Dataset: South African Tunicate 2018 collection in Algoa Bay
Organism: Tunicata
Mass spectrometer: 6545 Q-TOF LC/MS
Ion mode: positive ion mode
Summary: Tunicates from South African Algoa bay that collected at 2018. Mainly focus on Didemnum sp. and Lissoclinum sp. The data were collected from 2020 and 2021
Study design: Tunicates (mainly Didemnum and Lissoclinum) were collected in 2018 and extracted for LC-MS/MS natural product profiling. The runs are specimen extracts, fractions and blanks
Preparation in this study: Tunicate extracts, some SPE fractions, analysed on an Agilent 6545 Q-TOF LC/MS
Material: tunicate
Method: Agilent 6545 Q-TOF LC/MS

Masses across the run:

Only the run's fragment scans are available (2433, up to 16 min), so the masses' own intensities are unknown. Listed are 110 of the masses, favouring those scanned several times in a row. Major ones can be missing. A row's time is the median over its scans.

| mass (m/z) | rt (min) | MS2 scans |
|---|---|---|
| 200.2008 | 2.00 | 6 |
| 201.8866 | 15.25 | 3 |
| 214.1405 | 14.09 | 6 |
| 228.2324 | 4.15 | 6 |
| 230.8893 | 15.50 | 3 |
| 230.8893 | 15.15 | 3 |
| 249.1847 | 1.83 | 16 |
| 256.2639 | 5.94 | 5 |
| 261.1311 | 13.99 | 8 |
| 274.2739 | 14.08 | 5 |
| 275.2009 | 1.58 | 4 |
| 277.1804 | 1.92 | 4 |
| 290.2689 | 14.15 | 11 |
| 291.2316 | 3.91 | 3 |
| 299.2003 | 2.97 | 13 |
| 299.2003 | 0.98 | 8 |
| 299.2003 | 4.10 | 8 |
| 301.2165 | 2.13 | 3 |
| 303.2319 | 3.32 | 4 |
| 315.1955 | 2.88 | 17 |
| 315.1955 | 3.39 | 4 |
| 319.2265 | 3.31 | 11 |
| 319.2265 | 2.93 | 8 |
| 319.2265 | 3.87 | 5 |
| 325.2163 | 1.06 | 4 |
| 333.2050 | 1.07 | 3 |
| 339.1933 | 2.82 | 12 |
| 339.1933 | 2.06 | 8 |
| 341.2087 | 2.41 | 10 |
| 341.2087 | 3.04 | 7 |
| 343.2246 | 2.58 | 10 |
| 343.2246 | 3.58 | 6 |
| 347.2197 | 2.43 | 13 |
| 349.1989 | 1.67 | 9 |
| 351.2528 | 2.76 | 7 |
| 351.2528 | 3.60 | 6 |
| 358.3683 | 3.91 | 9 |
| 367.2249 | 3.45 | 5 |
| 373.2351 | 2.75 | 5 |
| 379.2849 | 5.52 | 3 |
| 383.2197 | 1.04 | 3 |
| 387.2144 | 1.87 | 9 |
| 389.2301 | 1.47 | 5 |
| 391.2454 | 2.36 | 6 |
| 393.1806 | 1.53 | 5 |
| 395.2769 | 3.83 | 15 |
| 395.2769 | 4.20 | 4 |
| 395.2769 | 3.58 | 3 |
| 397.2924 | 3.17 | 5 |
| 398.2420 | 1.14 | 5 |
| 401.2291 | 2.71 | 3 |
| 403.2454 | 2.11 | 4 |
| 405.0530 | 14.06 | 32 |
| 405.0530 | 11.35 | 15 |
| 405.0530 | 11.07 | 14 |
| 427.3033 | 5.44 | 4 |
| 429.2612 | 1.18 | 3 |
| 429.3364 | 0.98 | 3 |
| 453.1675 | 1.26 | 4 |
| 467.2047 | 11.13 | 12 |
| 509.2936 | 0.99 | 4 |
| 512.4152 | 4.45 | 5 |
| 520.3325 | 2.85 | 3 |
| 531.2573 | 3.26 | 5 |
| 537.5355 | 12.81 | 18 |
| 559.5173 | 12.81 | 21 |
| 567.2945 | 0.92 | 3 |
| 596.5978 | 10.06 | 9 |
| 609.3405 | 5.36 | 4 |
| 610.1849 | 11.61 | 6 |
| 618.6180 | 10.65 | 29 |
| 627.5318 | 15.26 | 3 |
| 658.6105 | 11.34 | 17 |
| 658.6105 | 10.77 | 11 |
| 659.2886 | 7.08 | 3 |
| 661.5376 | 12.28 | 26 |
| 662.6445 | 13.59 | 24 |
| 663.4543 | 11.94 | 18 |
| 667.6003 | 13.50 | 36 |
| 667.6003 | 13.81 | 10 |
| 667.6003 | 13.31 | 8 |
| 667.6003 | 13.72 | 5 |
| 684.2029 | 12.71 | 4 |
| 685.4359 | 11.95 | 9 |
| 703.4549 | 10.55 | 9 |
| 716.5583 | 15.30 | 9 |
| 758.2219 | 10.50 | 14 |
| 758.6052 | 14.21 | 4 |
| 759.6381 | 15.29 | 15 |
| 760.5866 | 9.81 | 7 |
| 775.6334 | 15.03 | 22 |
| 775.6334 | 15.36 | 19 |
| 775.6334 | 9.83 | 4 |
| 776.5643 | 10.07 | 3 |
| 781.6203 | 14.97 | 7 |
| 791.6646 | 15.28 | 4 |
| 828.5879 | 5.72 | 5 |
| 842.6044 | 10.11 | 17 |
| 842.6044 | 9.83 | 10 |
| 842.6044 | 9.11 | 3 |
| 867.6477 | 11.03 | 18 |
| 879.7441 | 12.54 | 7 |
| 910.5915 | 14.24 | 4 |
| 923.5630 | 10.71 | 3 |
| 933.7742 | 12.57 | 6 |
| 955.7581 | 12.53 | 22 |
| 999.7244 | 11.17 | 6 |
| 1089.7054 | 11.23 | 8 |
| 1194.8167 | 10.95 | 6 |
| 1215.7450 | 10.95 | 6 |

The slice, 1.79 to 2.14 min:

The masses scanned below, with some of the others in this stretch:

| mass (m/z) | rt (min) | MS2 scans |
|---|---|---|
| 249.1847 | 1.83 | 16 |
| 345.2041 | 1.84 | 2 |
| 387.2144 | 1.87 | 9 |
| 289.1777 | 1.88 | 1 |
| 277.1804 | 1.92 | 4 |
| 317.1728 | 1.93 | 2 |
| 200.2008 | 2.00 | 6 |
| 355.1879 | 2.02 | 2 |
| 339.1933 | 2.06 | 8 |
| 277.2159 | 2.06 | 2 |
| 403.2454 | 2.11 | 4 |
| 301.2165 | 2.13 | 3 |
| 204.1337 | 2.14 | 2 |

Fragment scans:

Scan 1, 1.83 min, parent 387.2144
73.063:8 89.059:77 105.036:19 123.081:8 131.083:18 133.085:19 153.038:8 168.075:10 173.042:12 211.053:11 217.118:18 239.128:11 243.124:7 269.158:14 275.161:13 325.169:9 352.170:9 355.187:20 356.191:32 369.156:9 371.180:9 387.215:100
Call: Best ion formula, uncertain: C21H32NaO5+. Confidence 0.51.
Annotated peaks: 123.081 C8H11O+; 173.042 C5H10NaO5+; 239.128 C13H19O4+; 243.124 C12H19O5+; 275.161 C15H24NaO3+; 355.187 C20H28NaO4+; 387.215 C21H32NaO5+ precursor

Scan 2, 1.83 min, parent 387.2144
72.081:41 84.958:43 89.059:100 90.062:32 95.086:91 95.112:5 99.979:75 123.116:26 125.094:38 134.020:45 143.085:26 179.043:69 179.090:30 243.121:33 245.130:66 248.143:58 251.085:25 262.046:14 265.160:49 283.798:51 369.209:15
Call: Best ion formula, uncertain: C21H32NaO5+. Another ion of the same compound would help confirm this.

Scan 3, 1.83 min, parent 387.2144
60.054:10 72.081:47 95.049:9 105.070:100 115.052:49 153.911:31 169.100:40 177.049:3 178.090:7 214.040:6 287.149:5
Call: Best ion formula, uncertain: C21H32NaO5+. Another ion of the same compound would help confirm this. Confidence 0.56.
Annotated peaks: 95.049 C6H7O+; 105.070 C8H9+

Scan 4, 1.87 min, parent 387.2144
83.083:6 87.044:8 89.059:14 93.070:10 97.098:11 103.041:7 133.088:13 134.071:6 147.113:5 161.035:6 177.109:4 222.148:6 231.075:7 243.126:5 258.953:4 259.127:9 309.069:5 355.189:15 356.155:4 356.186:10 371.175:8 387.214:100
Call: Losses from the precursor: CH4O to 355.189. By mass alone: 147.113 C6H15N2O2+, 93.070 C7H9+, 89.059 C4H9O2+, 87.044 C4H7O2+. Commonly read as 89.059 (polyethylene glycol unit), though other structures fit. No confident formula. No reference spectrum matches.

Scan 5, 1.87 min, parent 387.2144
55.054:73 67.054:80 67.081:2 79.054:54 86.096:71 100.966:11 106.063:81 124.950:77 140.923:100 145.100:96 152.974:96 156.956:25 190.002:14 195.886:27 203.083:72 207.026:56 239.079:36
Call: By mass alone: 86.096 C5H12N+, 79.054 C6H7+, 67.054 C5H7+, 55.054 C4H7+. Commonly read as 86.096 (leucine or isoleucine immonium), though other structures fit. No confident formula. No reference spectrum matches.

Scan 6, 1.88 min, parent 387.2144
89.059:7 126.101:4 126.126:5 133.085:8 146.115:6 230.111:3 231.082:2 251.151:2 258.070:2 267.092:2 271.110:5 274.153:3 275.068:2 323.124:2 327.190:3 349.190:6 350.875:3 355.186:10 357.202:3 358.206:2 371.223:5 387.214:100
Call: Losses from the precursor: CH2O to 357.202. By mass alone: 89.059 C4H9O2+. Commonly read as 89.059 (polyethylene glycol unit), though other structures fit. No confident formula. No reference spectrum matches.

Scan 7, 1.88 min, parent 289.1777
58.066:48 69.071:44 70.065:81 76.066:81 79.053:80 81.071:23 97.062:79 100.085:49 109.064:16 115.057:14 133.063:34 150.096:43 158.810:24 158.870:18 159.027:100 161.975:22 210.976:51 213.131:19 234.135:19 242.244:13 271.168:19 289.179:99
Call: By mass alone: 70.065 C4H8N+, 69.071 C5H9+, 58.066 C3H8N+. Commonly read as 70.065 (proline immonium), though other structures fit. No confident formula. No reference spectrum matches.

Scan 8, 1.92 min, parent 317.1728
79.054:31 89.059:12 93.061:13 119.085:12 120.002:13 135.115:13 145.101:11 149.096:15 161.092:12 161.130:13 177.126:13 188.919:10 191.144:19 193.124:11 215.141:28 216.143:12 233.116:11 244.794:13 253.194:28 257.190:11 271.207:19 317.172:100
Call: Ion formula C17H26NaO4+; adduct and structure open.

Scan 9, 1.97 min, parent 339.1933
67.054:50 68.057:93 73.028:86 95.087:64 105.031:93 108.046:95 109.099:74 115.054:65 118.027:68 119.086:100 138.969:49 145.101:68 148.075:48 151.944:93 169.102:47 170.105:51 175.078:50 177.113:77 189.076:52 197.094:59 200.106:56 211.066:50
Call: Ion C20H28NaO3+, likely [M+Na]+ of C20H28O3; structure open. Some main peaks are unassigned, so the spectrum may be mixed.

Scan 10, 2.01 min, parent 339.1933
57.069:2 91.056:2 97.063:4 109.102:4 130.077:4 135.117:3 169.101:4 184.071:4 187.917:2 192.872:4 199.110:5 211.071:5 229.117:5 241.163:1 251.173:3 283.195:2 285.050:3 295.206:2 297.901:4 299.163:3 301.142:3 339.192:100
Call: By mass alone: 169.101 C13H13+, 135.117 C10H15+, 109.102 C8H13+, 57.069 C4H9+. No confident formula. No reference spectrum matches.

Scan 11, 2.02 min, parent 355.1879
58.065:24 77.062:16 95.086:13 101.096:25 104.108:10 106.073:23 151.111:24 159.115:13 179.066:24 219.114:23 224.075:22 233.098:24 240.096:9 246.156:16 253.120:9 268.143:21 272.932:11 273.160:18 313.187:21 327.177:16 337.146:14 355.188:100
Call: By mass alone: 58.065 C3H8N+. No confident formula. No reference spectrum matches.

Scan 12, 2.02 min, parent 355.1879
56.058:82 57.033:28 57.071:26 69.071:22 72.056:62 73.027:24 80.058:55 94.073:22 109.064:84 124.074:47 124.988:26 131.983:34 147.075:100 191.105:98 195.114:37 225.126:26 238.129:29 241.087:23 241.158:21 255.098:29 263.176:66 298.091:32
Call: By mass alone: 57.071 C4H9+, 57.033 C3H5O+. No confident formula. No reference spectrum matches.

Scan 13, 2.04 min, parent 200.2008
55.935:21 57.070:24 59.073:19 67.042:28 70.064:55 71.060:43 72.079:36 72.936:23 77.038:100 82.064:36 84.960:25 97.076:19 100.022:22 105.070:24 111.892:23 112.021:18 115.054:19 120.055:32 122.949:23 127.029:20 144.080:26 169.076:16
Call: Ion C12H26NO+, likely [M+H]+ of C12H25NO; structure open. Some main peaks are unassigned, so the spectrum may be mixed.

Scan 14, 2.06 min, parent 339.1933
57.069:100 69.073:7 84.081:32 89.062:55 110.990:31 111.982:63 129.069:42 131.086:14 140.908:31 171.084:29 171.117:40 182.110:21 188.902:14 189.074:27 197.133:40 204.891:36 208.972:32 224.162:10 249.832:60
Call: By mass alone: 171.117 C13H15+, 131.086 C10H11+, 129.069 C10H9+, 84.081 C5H10N+, 57.069 C4H9+. Commonly read as 84.081 (lysine or pipecolate immonium), though other structures fit. No confident formula. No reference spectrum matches.

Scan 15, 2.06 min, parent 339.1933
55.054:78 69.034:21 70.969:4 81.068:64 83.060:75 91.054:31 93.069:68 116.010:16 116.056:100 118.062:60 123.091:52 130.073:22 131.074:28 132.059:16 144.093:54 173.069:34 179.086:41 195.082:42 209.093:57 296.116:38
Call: Ion C20H28NaO3+, likely [M+Na]+ of C20H28O3; structure open. A better scan would help confirm this. Confidence 0.76.
Ranked candidates for C20H28O3 [M+Na]+: 5,6-epoxyretinoate, CC(C=CC12OC1(C)CCCC2(C)C)=CC=CC(C)=CC(=O)O, p=17%; 15-deoxy-PGJ2, CCCCCC=CC=C1C(=O)C=CC1CC=CCCCC(=O)O, p=12%; hydroxyretinoate, CC(C=CC1=C(C)C(O)CCC1(C)C)=CC=CC(C)=CC(=O)O, p=3%; none of these, p=68%
Annotated peaks: 55.054 C4H7+; 69.034 C4H5O+; 91.054 C7H7+; 93.069 C7H9+; 144.093 C11H12+•; 179.086 C14H11+; 209.093 C13H14NaO+

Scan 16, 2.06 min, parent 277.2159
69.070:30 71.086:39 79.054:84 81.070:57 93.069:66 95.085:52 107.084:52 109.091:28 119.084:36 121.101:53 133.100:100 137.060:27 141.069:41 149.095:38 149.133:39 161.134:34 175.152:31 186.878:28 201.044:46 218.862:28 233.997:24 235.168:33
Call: Ion formula C18H29O2+; adduct and structure open. Confidence 0.99.
Annotated peaks: 69.070 C5H9+; 71.086 C5H11+; 79.054 C6H7+; 81.070 C6H9+; 93.069 C7H9+; 95.085 C7H11+; 121.101 C9H13+; 137.060 C8H9O2+; 141.069 C11H9+; 149.095 C10H13O+; 149.133 C11H17+; 235.168 C15H23O2+

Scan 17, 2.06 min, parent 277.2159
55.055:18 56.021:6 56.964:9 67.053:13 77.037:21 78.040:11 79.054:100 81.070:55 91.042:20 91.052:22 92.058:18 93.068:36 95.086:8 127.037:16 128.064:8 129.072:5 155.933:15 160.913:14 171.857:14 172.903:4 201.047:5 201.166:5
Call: Ion C18H29O2+, likely [M+H]+ of C18H28O2; structure open. Confidence 0.71.
Annotated peaks: 55.055 C4H7+; 67.053 C5H7+; 79.054 C6H7+; 81.070 C6H9+; 95.086 C7H11+

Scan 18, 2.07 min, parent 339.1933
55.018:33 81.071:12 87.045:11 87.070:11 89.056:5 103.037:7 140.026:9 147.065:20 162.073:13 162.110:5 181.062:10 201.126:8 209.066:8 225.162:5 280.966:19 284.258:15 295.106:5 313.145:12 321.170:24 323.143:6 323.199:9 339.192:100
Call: Best ion formula, uncertain: C20H28NaO3+. A better scan would help confirm this.

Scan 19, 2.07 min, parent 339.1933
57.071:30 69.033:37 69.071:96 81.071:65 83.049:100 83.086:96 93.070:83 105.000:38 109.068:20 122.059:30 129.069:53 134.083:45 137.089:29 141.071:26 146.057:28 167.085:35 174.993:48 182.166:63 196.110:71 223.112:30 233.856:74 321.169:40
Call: Best ion formula, uncertain: C20H28NaO3+. Confidence 0.57.
Ranked candidates for C20H28O3 [M+Na]+: Sollasin D, COc1cc(C=C(C)CCC2(C)C(C)=CCCC2C)oc(=O)c1, p=6%; Royleanone, CC(C)C1=C(O)C2=C(C(=O)C1=O)C1(C)CCCC(C)(C)C1CC2, p=5%; none of these, p=89%
Annotated peaks: 69.033 C4H5O+; 69.071 C5H9+; 83.049 C5H7O+; 83.086 C6H11+; 93.070 C7H9+; 129.069 C10H9+; 141.071 C11H9+; 167.085 C13H11+; 196.110 C11H16O3+•

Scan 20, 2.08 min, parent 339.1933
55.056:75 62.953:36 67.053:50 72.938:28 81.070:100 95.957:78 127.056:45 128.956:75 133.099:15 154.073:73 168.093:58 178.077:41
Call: Best ion formula, uncertain: C20H28NaO3+. A better scan would help confirm this. Some main peaks are unassigned, so the spectrum may be mixed.

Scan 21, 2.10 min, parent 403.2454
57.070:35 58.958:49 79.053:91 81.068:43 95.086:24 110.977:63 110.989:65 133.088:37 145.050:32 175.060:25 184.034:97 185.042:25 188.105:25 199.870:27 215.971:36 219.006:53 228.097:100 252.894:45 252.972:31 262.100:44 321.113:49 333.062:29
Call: Best ion formula, uncertain: C22H36NaO5+.

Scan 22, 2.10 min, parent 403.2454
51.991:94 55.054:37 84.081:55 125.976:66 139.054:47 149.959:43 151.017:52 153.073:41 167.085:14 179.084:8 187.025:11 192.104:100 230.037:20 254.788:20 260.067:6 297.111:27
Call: By mass alone: 84.081 C5H10N+, 55.054 C4H7+. Commonly read as 84.081 (lysine or pipecolate immonium), though other structures fit. No confident formula. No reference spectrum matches.

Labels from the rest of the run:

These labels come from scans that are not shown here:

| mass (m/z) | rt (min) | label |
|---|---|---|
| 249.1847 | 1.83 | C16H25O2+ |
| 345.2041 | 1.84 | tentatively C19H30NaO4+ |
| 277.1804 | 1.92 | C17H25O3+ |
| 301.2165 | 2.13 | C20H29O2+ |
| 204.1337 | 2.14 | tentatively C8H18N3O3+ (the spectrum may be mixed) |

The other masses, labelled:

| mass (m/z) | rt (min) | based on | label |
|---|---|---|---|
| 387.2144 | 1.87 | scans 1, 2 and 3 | tentatively C21H32NaO5+ |
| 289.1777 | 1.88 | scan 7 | no label |
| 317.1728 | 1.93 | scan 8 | probably C17H26NaO4+ |
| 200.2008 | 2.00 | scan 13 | probably C12H25NO [M+H]+ (the spectrum may be mixed) |
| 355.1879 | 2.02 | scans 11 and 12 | no label |
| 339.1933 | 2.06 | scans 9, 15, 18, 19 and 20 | probably C20H28O3 [M+Na]+ (the spectrum may be mixed) |
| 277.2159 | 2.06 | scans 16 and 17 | probably C18H28O2 [M+H]+ |
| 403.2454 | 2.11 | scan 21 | tentatively C22H36NaO5+ |